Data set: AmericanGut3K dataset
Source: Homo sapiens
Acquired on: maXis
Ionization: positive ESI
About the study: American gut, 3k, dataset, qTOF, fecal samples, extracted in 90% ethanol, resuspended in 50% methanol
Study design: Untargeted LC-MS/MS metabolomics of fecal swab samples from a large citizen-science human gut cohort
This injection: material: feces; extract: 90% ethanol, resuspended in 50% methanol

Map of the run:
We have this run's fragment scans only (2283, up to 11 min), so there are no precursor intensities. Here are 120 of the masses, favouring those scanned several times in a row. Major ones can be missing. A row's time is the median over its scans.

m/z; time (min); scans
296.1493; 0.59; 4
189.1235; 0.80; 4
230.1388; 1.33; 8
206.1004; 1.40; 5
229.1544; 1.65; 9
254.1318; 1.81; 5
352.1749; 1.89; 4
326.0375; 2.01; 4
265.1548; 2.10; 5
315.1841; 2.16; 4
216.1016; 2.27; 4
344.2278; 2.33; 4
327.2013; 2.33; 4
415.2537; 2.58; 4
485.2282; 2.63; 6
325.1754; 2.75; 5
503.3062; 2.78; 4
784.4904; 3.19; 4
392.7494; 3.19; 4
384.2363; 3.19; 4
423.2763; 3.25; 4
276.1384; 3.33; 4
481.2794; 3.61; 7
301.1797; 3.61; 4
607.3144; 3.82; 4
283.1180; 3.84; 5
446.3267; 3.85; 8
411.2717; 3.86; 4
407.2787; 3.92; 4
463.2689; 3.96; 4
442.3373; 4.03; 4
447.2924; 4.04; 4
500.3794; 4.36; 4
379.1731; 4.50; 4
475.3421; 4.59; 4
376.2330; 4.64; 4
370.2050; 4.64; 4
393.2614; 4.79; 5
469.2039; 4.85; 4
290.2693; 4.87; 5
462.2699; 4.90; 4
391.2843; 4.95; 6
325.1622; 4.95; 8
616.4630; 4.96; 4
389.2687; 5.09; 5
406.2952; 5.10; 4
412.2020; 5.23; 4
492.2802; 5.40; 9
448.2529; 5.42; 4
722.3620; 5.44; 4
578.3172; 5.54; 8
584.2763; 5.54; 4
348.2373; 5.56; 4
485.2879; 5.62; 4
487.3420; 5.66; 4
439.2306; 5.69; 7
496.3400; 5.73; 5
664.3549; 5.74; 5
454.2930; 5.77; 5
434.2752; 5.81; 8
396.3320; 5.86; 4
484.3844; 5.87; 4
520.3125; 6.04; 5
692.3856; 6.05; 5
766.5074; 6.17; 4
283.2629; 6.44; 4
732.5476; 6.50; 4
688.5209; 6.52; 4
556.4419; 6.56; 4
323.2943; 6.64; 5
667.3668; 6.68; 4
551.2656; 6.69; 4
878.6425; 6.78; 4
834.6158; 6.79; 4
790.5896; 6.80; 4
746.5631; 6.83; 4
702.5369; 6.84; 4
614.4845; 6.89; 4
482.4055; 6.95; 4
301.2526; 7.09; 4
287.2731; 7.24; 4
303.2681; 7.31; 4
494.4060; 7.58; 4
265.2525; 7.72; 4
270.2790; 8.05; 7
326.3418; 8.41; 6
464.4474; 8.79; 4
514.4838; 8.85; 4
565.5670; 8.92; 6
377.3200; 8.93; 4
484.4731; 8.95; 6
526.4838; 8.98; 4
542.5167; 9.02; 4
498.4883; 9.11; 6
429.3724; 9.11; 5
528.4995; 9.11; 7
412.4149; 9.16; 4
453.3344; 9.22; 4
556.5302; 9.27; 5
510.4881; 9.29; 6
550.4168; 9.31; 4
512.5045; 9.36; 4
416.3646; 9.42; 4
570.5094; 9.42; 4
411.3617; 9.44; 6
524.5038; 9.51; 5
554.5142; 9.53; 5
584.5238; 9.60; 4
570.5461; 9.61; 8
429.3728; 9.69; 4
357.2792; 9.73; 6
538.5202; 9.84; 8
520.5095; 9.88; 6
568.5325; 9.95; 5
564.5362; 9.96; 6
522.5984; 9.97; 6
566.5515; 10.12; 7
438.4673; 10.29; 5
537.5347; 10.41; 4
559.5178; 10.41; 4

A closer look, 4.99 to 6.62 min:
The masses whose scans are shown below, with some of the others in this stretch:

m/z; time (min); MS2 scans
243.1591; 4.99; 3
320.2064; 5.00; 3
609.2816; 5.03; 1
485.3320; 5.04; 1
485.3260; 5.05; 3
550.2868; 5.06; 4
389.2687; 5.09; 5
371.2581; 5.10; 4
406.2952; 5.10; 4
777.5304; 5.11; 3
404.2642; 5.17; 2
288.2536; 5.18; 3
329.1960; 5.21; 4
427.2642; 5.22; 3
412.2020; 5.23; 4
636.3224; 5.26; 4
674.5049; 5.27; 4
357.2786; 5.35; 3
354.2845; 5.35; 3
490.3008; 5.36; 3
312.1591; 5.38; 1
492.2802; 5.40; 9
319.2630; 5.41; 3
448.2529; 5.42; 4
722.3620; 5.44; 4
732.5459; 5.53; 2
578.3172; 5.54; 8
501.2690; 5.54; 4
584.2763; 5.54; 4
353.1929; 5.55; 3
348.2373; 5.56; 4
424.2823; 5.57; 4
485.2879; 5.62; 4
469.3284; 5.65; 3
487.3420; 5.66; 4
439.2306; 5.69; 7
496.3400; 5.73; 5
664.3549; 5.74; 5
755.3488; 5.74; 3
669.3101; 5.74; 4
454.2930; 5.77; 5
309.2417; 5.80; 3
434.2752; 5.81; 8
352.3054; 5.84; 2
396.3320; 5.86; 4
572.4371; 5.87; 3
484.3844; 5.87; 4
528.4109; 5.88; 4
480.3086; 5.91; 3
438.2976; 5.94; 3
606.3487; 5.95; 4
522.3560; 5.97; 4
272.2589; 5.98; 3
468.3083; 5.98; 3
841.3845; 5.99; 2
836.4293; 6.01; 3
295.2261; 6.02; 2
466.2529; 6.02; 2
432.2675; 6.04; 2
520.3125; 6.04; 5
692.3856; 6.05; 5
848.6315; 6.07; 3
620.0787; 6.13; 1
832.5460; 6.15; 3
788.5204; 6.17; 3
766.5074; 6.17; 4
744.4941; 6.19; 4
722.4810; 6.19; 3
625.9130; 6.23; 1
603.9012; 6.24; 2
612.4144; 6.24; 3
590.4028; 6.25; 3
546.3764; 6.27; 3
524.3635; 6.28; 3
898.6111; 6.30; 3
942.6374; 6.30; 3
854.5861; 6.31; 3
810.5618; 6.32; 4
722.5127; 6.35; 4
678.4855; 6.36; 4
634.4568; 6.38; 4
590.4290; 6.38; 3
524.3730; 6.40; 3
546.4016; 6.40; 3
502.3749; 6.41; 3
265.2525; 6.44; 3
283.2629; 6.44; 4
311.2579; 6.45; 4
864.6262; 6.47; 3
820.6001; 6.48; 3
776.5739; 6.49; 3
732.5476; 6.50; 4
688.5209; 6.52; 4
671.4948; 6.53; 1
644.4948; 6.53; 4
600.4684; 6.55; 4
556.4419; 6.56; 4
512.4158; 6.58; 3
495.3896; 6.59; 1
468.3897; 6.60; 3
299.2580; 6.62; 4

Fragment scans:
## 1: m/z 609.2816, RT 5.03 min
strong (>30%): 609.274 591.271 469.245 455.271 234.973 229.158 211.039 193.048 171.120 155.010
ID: Losses from the precursor: H2O to 591.271. No formula scored well. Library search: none.

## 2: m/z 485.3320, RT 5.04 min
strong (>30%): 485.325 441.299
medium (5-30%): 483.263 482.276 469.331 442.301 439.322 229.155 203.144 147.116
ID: By mass alone: 147.116 C11H15+. No formula scored well. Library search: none.

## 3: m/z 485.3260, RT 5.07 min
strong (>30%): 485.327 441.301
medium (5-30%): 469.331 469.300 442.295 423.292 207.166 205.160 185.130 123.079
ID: Ion formula C30H45O5+; adduct and structure open.
Fragment ions: 485.327: C30H45O5+ (precursor); 441.301: C28H41O4+ (loss of C2H4O)
Ranked candidates for C30H44O5 [M+H]+: Elaeocarpucin D, C=C(C)C(=O)C1CC(C)(O)C2C(CC3(C)C4CC=C5C(CCC(O)C5(C)C)C4(C)C(=O)CC23C)O1: 0.10; Elaeocarpucin E, CC(C=O)=CC1CC(C)(O)C2C(CC3(C)C4CC=C5C(CCC(O)C5(C)C)C4(C)C(=O)CC23C)O1: 0.08; something else: 0.82

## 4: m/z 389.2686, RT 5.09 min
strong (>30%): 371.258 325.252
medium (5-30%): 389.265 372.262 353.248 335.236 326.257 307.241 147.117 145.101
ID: Ion formula C24H37O4+; adduct and structure open. Likely class: Steroids and steroid derivatives.
Fragment ions: 389.265: C24H37O4+ (precursor); 371.258: C24H35O3+ (loss of H2O); 353.248: C24H33O2+ (loss of 2 H2O); 335.236: C24H31O+ (loss of 3 H2O); 325.252: C23H33O+ (loss of CH2O2 + H2O); 307.241: C23H31+; 147.117: C11H15+; 145.101: C11H13+

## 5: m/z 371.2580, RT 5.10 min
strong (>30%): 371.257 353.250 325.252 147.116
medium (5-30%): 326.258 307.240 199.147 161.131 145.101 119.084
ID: Ion formula C24H35O3+; adduct and structure open. Likely class: Steroids and steroid derivatives. Possibly formed in the source.
Fragment ions: 371.257: C24H35O3+ (precursor); 325.252: C23H33O+ (loss of CH2O2); 199.147: C15H19+; 147.116: C11H15+; 145.101: C11H13+

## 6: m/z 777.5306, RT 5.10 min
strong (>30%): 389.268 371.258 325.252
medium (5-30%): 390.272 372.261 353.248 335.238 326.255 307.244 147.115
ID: Ion formula C48H73O8+; adduct and structure open. Likely class: Steroids and steroid derivatives.
Fragment ions: 389.268: C24H37O4+; 371.258: C24H35O3+; 353.248: C24H33O2+; 335.238: C24H31O+; 325.252: C23H33O+

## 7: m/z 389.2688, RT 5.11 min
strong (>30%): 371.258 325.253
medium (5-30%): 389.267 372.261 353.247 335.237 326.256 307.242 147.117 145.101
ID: Ion formula C24H37O4+; adduct and structure open. Likely class: Steroids and steroid derivatives.
Fragment ions: 389.267: C24H37O4+ (precursor); 371.258: C24H35O3+ (loss of H2O); 353.247: C24H33O2+ (loss of 2 H2O); 335.237: C24H31O+ (loss of 3 H2O); 325.253: C23H33O+ (loss of CH2O2 + H2O); 307.242: C23H31+; 147.117: C11H15+; 145.101: C11H13+

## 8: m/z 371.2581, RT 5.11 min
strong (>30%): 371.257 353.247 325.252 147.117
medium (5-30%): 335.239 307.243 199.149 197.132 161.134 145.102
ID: Ion formula C24H35O3+; adduct and structure open. Likely class: Steroids and steroid derivatives. Possibly formed in the source.
Fragment ions: 371.257: C24H35O3+ (precursor); 353.247: C24H33O2+ (loss of H2O); 325.252: C23H33O+ (loss of CH2O2); 307.243: C23H31+ (loss of CH2O2 + H2O); 197.132: C15H17+; 147.117: C11H15+; 145.102: C11H13+

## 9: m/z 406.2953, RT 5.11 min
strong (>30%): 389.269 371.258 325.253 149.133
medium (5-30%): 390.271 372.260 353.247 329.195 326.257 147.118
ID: Ion C24H40NO4+, likely [M+NH4]+ of C24H36O4; structure open. Likely class: Steroids and steroid derivatives.
Fragment ions: 389.269: C24H37O4+ (loss of NH3); 371.258: C24H35O3+ (loss of H2O + NH3); 353.247: C24H33O2+ (loss of 2 H2O + NH3); 325.253: C23H33O+; 149.133: C11H17+
Ranked candidates for C24H36O4 [M+NH4]+: 3,12-Diketocholanic acid, CC(CCC(=O)O)C1CCC2C3CCC4CC(=O)CCC4(C)C3CC(=O)C12C: 0.40; 3,7-Diketocholanic acid, CC(CCC(=O)O)C1CCC2C3C(=O)CC4CC(=O)CCC4(C)C3CCC12C: 0.03; something else: 0.57

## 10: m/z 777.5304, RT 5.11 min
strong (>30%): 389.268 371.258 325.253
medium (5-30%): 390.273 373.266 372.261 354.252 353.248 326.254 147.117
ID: Appears at about the same time as scan 9, and together they fit one molecule, C24H36O4, as [M+NH4]+ there and [2M+H]+ here. That would make the ion C48H73O8+.
Fragment ions: 389.268: C24H37O4+; 371.258: C24H35O3+; 353.248: C24H33O2+; 147.117: C11H15+

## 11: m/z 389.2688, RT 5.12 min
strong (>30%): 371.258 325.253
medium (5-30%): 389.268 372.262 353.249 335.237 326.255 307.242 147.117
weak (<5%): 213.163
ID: Appears at about the same time as scan 9, and together they fit one molecule, C24H36O4, as [M+NH4]+ there and [M+H]+ here. So this ion is probably C24H37O4+.
Fragment ions: 389.268: C24H37O4+ (precursor); 371.258: C24H35O3+ (loss of H2O); 335.237: C24H31O+ (loss of 3 H2O); 325.253: C23H33O+ (loss of CH2O2 + H2O); 307.242: C23H31+; 213.163: C16H21+; 147.117: C11H15+

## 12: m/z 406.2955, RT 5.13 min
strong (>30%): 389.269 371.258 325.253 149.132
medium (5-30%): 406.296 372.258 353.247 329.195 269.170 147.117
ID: Ion C24H40NO4+, likely [M+NH4]+ of C24H36O4; structure open. Likely class: Steroids and steroid derivatives.
Fragment ions: 406.296: C24H40NO4+ (precursor); 389.269: C24H37O4+ (loss of NH3); 371.258: C24H35O3+ (loss of H2O + NH3); 353.247: C24H33O2+ (loss of 2 H2O + NH3); 325.253: C23H33O+; 149.132: C11H17+; 147.117: C11H15+
Ranked candidates for C24H36O4 [M+NH4]+: 3,12-Diketocholanic acid, CC(CCC(=O)O)C1CCC2C3CCC4CC(=O)CCC4(C)C3CC(=O)C12C: 0.40; 3,7-Diketocholanic acid, CC(CCC(=O)O)C1CCC2C3C(=O)CC4CC(=O)CCC4(C)C3CCC12C: 0.03; something else: 0.57

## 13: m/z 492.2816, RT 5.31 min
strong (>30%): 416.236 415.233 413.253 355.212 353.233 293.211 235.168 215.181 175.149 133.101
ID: Ion C23H42NO10+, likely [M+NH4]+ of C23H38O10; structure open. Likely class: Carboxylic acids and derivatives.
Fragment ions: 415.233: C21H35O8+ (loss of C2H7NO2); 413.253: C22H37O7+ (loss of CH5NO3); 353.233: C20H33O5+; 293.211: C18H29O3+; 235.168: C15H23O2+; 175.149: C13H19+; 133.101: C10H13+

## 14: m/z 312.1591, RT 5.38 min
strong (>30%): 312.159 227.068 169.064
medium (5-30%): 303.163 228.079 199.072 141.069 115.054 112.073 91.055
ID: Ion formula C19H22NO3+; adduct and structure open. Likely class: Benzodioxoles.
Fragment ions: 312.159: C19H22NO3+ (precursor); 169.064: C12H9O+; 141.069: C11H9+; 115.054: C9H7+; 91.055: C7H7+

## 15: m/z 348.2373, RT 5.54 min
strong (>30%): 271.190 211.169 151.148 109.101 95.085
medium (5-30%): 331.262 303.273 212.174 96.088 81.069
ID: Ion C17H34NO6+, likely [M+NH4]+ of C17H30O6; structure open. Likely class: Carboxylic acids and derivatives.
Fragment ions: 271.190: C15H27O4+ (loss of C2H7NO2); 211.169: C13H23O2+; 151.148: C11H19+; 109.101: C8H13+; 95.085: C7H11+
Ranked candidates for C17H30O6 [M+NH4]+: (3,7-diacetyloxy-2,8-dimethylnonan-5-yl) acetate, CC(=O)OC(CC(OC(C)=O)C(C)C)CC(OC(C)=O)C(C)C: 0.13; CCCCCCCCC(OC(C)=O)C(COC(C)=O)OC(C)=O (in silico): 0.11; something else: 0.76

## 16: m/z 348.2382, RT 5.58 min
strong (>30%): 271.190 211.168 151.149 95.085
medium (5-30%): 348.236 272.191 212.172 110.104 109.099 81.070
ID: Ion C17H34NO6+, likely [M+NH4]+ of C17H30O6; structure open. Likely class: Carboxylic acids and derivatives.
Fragment ions: 348.236: C17H34NO6+ (precursor); 271.190: C15H27O4+ (loss of C2H7NO2); 211.168: C13H23O2+; 151.149: C11H19+; 95.085: C7H11+; 81.070: C6H9+
Ranked candidates for C17H30O6 [M+NH4]+: (3,7-diacetyloxy-2,8-dimethylnonan-5-yl) acetate, CC(=O)OC(CC(OC(C)=O)C(C)C)CC(OC(C)=O)C(C)C: 0.13; CCCCCCCCC(OC(C)=O)C(COC(C)=O)OC(C)=O (in silico): 0.11; something else: 0.76

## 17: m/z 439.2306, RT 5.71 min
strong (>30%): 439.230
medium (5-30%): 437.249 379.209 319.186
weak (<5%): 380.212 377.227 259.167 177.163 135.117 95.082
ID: Ion C21H36NaO8+, likely [M+Na]+ of C21H36O8; structure open. Likely class: Carboxylic acids and derivatives.
Fragment ions: 439.230: C21H36NaO8+ (precursor); 379.209: C19H32NaO6+ (loss of C2H4O2); 259.167: C15H24NaO2+; 177.163: C13H21+; 135.117: C10H15+

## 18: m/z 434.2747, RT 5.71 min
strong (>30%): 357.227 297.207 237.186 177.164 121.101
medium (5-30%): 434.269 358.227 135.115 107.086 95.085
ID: Ion formula C21H40NO8+; adduct and structure open. Likely class: Carboxylic acids and derivatives.
Fragment ions: 357.227: C19H33O6+ (loss of C2H7NO2); 297.207: C20H27NO+•; 177.164: C13H21+; 121.101: C9H13+; 107.086: C8H11+; 95.085: C7H11+

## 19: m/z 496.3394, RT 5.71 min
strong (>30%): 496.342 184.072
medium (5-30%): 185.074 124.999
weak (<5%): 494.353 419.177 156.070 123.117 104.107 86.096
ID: Level 3: LPC 16:0 | C24H50NO7P | [M+H]+.
Fragment ions: 496.342: C24H51NO7P+ (precursor); 184.072: C5H15NO4P+; 124.999: C2H6O4P+; 104.107: C5H14NO+

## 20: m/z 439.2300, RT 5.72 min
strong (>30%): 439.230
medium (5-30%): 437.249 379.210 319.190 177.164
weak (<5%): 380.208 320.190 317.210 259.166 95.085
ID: Ion C21H36NaO8+, likely [M+Na]+ of C21H36O8; structure open. Likely class: Carboxylic acids and derivatives.
Fragment ions: 439.230: C21H36NaO8+ (precursor); 379.210: C19H32NaO6+ (loss of C2H4O2); 319.190: C19H27O4+; 317.210: C20H29O3+; 259.166: C15H24NaO2+; 177.164: C13H21+; 95.085: C7H11+

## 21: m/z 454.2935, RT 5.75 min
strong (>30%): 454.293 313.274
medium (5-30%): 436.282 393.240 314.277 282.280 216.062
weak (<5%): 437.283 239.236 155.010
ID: Level 3: LPE 16:0 | C21H44NO7P | [M+H]+.
Fragment ions: 454.293: C21H45NO7P+ (precursor); 436.282: C21H43NO6P+ (loss of H2O); 393.240: C19H38O6P+ (loss of C2H7NO); 313.274: C19H37O3+; 216.062: C5H15NO6P+

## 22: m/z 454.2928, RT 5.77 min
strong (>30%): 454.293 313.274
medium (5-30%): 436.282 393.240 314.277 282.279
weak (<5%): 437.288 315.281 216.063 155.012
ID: Fragments are those of a lysophosphatidylethanolamine. Mass fits LPE 16:0, C21H44NO7P, as [M+H]+.
Fragment ions: 454.293: C21H45NO7P+ (precursor); 436.282: C21H43NO6P+ (loss of H2O); 393.240: C19H38O6P+ (loss of C2H7NO); 313.274: C19H37O3+; 282.279: C18H36NO+; 216.063: C5H15NO6P+

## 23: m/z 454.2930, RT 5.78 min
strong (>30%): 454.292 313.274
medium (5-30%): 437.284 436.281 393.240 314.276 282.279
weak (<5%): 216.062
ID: LPE 16:0, C21H44NO7P, [M+H]+; lysophosphatidylethanolamine by its class-specific fragments. Branching and the place of the chain on the backbone are not determined.
Fragment ions: 454.292: C21H45NO7P+ (precursor); 436.281: C21H43NO6P+ (loss of H2O); 393.240: C19H38O6P+ (loss of C2H7NO); 313.274: C19H37O3+; 282.279: C18H36NO+; 216.062: C5H15NO6P+

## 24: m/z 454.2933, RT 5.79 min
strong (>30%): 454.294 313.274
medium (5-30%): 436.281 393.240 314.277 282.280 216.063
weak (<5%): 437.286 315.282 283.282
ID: Level 3: LPE 16:0 | C21H44NO7P | [M+H]+. The spectrum gives chain length, not branching or attachment site.
Fragment ions: 454.294: C21H45NO7P+ (precursor); 436.281: C21H43NO6P+ (loss of H2O); 393.240: C19H38O6P+ (loss of C2H7NO); 313.274: C19H37O3+; 282.280: C18H36NO+; 216.063: C5H15NO6P+

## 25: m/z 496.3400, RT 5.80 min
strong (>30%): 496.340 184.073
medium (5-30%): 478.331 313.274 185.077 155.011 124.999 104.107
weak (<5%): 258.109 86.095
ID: Lipid: LPC 16:0 (C24H50NO7P, [M+H]+). Branching and the place of the chain on the backbone are not determined.
Fragment ions: 496.340: C24H51NO7P+ (precursor); 313.274: C19H37O3+; 184.073: C5H15NO4P+; 124.999: C2H6O4P+; 104.107: C5H14NO+

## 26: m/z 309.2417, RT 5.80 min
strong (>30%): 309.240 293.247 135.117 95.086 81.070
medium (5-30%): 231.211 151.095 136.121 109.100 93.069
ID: Ion formula C19H33O3+; adduct and structure open.
Fragment ions: 309.240: C19H33O3+ (precursor); 231.211: C17H27+ (loss of C2H6O3); 135.117: C10H15+; 109.100: C8H13+; 95.086: C7H11+; 93.069: C7H9+; 81.070: C6H9+

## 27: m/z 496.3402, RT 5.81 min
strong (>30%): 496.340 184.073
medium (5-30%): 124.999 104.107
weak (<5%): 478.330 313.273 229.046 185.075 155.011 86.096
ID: lysophosphatidylcholine; LPC 16:0; C24H50NO7P; [M+H]+. The spectrum gives chain length, not branching or attachment site.
Fragment ions: 496.340: C24H51NO7P+ (precursor); 478.330: C24H49NO6P+ (loss of H2O); 313.273: C19H37O3+; 184.073: C5H15NO4P+; 124.999: C2H6O4P+; 104.107: C5H14NO+; 86.096: C5H12N+

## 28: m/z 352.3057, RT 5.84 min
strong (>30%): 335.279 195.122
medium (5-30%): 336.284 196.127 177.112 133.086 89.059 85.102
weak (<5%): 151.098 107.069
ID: Ion C18H42NO5+, likely [M+NH4]+ of C18H38O5; structure open. Likely class: Organooxygen compounds.
Fragment ions: 335.279: C18H39O5+ (loss of NH3); 195.122: C8H19O5+; 85.102: C6H13+
Ranked candidates for C18H38O5 [M+NH4]+: 2-[2-[2-(2-decoxyethoxy)ethoxy]ethoxy]ethanol, CCCCCCCCCCOCCOCCOCCOCCO: 0.37; 2-[2-[2-[2-(8-methylnonoxy)ethoxy]ethoxy]ethoxy]ethanol, CC(C)CCCCCCCOCCOCCOCCOCCO: 0.05; something else: 0.58

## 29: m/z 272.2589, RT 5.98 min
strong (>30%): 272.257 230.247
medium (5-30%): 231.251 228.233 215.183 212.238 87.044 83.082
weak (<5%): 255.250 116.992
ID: Ion C16H34NO2+, likely [M+H]+ of C16H33NO2; structure open. This scan alone may not settle the call.
Fragment ions: 272.257: C16H34NO2+ (precursor); 230.247: C14H32NO+ (loss of C2H2O); 212.238: C14H30N+ (loss of C2H4O2); 87.044: C4H7O2+

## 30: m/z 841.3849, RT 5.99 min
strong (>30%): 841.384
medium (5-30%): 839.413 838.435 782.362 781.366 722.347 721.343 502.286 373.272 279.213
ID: Ion formula probably C41H54N8NaO10+. This scan alone may not settle the call.
Fragment ions: 841.384: C41H54N8NaO10+ (precursor); 782.362: C40H51N6NaO9+•; 373.272: C24H37O3+; 279.213: C10H27N6O3+

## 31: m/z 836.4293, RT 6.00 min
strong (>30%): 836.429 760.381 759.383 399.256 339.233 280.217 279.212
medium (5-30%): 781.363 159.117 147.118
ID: Ion formula probably C39H66NO18+. Another ion of the same compound would help confirm this.

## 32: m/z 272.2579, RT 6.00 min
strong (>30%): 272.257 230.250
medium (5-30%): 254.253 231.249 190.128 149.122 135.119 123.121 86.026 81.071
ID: Ion formula probably C16H34NO2+.

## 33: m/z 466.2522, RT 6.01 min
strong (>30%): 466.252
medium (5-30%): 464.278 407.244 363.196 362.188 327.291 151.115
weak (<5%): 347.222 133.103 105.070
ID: By mass alone: 105.070 C8H9+. No formula scored well. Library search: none.

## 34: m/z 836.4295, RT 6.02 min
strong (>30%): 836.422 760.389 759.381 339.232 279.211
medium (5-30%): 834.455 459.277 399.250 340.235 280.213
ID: No formula scored well. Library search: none.

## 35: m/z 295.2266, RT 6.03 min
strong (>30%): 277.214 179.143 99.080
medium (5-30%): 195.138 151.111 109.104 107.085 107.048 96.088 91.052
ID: Ion formula C18H31O3+; adduct and structure open.

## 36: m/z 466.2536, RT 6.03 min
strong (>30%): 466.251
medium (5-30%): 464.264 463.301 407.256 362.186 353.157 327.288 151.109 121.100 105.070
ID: By mass alone: 105.070 C8H9+. No formula scored well. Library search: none.

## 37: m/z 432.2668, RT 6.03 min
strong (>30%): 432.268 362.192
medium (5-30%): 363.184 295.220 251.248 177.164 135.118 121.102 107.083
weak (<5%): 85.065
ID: By mass alone: 85.065 C5H9O+. No formula scored well. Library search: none.

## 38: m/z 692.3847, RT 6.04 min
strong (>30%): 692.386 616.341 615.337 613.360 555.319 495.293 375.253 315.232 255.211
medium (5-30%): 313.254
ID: Ion formula probably C33H58NO14+. This scan alone may not settle the call.
Fragment ions: 692.386: C33H58NO14+ (precursor); 615.337: C31H51O12+ (loss of C2H7NO2); 555.319: C32H45NO7+•; 375.253: C23H35O4+; 315.232: C21H31O2+; 255.211: C19H27+

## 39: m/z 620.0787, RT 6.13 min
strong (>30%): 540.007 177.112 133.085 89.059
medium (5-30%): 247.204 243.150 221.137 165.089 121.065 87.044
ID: By mass alone: 133.085 C6H13O3+, 89.059 C4H9O2+, 87.044 C4H7O2+. No formula scored well. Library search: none.

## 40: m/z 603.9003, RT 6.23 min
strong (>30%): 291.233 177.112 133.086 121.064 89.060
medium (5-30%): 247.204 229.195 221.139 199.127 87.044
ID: By mass alone: 133.086 C6H13O3+, 121.064 C8H9O+, 89.060 C4H9O2+, 87.044 C4H7O2+. No formula scored well. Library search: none.

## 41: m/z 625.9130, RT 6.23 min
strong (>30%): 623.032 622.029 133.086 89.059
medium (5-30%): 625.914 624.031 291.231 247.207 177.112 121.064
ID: By mass alone: 133.086 C6H13O3+, 89.059 C4H9O2+. No formula scored well. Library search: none.

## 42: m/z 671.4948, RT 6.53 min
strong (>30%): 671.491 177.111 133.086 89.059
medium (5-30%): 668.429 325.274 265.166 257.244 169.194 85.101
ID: Ion C34H71O12+, likely [M+H]+ of C34H70O12; structure open. Likely class: Organooxygen compounds.
Fragment ions: 671.491: C34H71O12+ (precursor); 325.274: C20H37O3+; 169.194: C12H25+; 133.086: C6H13O3+; 89.059: C4H9O2+; 85.101: C6H13+
Ranked candidates for C34H70O12 [M+H]+: CCCCCCCCCCCCOCCOCCOCCOCCOCCOCCOCCOCCOCCOCCOCCO: 0.45; something else: 0.55

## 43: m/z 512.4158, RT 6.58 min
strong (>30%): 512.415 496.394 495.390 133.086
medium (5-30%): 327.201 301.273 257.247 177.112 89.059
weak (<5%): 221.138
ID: Tentatively Dodecylheptaglycol, CCCCCCCCCCCCOCCOCCOCCOCCOCCOCCOCCO or a related isomer (C26H54O8, [M+NH4]+). Likely class: Organooxygen compounds.
Fragment ions: 512.415: C26H58NO8+ (precursor); 495.390: C26H55O8+ (loss of NH3); 327.201: C14H31O8+; 257.247: C16H33O2+; 221.138: C10H21O5+; 177.112: C8H17O4+; 133.086: C6H13O3+; 89.059: C4H9O2+

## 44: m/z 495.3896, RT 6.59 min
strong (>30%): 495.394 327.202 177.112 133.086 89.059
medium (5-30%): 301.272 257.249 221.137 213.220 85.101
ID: Appears at about the same time as scan 43, and the two masses fit one molecule, C26H54O8, as [M+NH4]+ there and [M+H]+ here. That would make the ion C26H55O8+.
Fragment ions: 495.394: C26H55O8+ (precursor); 327.202: C14H31O8+; 213.220: C14H29O+; 177.112: C8H17O4+; 133.086: C6H13O3+; 89.059: C4H9O2+; 85.101: C6H13+
Ranked candidates for C26H54O8 [M+H]+: Dodecylheptaglycol, CCCCCCCCCCCCOCCOCCOCCOCCOCCOCCOCCO: 0.48; something else: 0.52

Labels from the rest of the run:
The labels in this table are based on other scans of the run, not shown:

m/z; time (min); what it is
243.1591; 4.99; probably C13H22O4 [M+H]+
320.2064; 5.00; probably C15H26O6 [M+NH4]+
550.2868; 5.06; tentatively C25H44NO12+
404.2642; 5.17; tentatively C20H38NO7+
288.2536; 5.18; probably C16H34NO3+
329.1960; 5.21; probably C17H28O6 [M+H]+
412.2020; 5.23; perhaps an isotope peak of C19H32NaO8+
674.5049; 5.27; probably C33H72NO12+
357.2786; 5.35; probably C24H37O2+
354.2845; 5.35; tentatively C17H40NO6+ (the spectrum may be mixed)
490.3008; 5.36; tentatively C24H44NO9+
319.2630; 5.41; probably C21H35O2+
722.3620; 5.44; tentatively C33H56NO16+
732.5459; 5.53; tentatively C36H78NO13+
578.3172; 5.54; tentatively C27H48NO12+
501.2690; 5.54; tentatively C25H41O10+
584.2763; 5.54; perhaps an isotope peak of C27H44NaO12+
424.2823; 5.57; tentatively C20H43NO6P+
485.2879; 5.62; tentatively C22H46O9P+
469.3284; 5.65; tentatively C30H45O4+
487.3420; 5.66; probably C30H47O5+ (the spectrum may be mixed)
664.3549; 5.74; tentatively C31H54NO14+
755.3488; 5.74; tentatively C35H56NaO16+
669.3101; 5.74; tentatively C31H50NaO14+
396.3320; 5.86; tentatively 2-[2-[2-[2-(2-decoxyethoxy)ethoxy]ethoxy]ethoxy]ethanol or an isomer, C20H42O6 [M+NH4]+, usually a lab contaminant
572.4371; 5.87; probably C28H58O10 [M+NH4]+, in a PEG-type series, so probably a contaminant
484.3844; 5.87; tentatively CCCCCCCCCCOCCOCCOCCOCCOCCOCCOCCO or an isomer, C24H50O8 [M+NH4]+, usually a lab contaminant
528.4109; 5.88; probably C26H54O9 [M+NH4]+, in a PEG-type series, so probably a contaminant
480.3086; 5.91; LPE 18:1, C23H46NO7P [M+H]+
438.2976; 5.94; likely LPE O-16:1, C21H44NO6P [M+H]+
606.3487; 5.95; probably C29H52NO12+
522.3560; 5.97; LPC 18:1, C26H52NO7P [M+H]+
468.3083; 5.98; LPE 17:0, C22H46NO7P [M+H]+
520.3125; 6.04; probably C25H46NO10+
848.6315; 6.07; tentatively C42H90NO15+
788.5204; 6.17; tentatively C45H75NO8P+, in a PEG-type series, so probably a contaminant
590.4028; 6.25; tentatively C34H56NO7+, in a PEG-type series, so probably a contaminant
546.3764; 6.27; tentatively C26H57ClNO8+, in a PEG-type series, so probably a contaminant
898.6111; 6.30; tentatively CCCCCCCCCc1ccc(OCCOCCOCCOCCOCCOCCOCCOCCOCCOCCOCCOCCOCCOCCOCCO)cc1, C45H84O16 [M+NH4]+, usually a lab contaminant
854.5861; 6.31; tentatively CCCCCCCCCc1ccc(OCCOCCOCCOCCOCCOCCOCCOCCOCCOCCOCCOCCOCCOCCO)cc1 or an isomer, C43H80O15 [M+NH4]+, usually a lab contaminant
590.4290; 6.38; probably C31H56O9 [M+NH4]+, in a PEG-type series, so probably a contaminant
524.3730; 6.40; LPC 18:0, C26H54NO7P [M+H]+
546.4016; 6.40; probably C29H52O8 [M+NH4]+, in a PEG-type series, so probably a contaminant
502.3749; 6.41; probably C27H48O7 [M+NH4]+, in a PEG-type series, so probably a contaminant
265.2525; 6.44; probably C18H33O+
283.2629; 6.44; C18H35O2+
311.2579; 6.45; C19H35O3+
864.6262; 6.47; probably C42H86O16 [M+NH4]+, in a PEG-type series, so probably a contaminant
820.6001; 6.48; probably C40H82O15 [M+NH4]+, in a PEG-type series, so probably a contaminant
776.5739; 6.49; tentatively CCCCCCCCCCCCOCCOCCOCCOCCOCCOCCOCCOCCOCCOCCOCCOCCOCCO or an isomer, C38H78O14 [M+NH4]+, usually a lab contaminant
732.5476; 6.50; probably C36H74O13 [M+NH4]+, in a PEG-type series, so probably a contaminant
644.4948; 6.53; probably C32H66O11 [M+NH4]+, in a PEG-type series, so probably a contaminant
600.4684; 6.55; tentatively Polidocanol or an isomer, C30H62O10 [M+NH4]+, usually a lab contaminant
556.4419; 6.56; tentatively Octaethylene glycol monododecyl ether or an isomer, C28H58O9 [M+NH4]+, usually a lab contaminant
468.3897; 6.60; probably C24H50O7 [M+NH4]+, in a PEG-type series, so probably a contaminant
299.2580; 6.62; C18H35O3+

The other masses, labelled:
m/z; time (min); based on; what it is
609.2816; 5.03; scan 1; unknown
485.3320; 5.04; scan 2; unknown
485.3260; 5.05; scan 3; C30H45O5+
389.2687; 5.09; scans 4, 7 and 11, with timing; probably [M+H]+ of the molecule that gives 406.2952 (C24H36O4)
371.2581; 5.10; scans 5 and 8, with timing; probably [M+H-H2O]+ of the molecule that gives 406.2952 (C24H36O4)
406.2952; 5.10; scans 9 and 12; probably C24H36O4 [M+NH4]+
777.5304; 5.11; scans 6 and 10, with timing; probably [2M+H]+ of the molecule that gives 406.2952 (C24H36O4)
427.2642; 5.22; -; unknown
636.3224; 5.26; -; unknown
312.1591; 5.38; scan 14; C19H22NO3+
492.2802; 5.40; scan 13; probably C23H38O10 [M+NH4]+
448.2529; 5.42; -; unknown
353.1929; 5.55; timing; probably [M+Na]+ of the molecule that gives 348.2373 (C17H30O6)
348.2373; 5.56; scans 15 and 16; probably C17H30O6 [M+NH4]+
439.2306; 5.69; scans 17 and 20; probably C21H36O8 [M+Na]+
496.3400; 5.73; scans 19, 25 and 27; LPC 16:0, C24H50NO7P [M+H]+
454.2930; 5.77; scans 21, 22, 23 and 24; LPE 16:0, C21H44NO7P [M+H]+
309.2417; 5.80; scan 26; C19H33O3+
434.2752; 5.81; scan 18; C21H40NO8+
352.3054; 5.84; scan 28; probably C18H38O5 [M+NH4]+
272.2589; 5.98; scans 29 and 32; probably C16H33NO2 [M+H]+
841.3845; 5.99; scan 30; tentatively C41H54N8NaO10+
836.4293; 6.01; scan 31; tentatively C39H66NO18+
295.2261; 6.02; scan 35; probably C18H31O3+
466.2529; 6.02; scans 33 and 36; unknown
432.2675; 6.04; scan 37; unknown
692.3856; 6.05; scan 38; tentatively C33H58NO14+
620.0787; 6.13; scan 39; unknown
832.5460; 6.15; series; likely an ethoxylated polymer, one of a series with steps of C2H4O
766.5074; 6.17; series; likely an ethoxylated polymer, one of a series with steps of C2H4O
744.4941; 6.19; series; likely an ethoxylated polymer, one of a series with steps of C2H4O
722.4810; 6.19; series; likely an ethoxylated polymer, one of a series with steps of C2H4O
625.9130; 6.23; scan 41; unknown
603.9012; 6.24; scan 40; unknown
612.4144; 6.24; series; likely an ethoxylated polymer, one of a series with steps of C2H4O
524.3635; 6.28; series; likely an ethoxylated polymer, one of a series with steps of C2H4O
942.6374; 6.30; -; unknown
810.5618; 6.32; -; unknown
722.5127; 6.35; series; likely an ethoxylated polymer, one of a series with steps of C2H4O
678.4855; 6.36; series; likely an ethoxylated polymer, one of a series with steps of C2H4O
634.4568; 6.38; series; likely an ethoxylated polymer, one of a series with steps of C2H4O
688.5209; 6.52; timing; probably [M+NH4]+ of the molecule that gives 671.4948 (C34H70O12)
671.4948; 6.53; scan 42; probably C34H70O12 [M+H]+
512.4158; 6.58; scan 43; tentatively Dodecylheptaglycol or an isomer, C26H54O8 [M+NH4]+, usually a lab contaminant
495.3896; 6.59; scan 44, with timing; probably [M+H]+ of the molecule that gives 512.4158 (tentatively Dodecylheptaglycol or an isomer), usually a lab contaminant

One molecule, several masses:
- At 5.10 min, 4 masses probably come from one molecule, C24H36O4: 406.2952 [M+NH4]+, 389.2687 [M+H]+, 371.2581 [M+H-H2O]+ and 777.5304 [2M+H]+.
- At 5.56 min, 2 masses probably come from one molecule, C17H30O6: 348.2373 [M+NH4]+ and 353.1929 [M+Na]+.
- At 6.53 min, 2 masses probably come from one molecule, C34H70O12: 671.4948 [M+H]+ and 688.5209 [M+NH4]+.
- At 6.58 min, 2 masses probably come from one molecule, tentatively Dodecylheptaglycol or an isomer (C26H54O8), usually a lab contaminant: 512.4158 [M+NH4]+ and 495.3896 [M+H]+.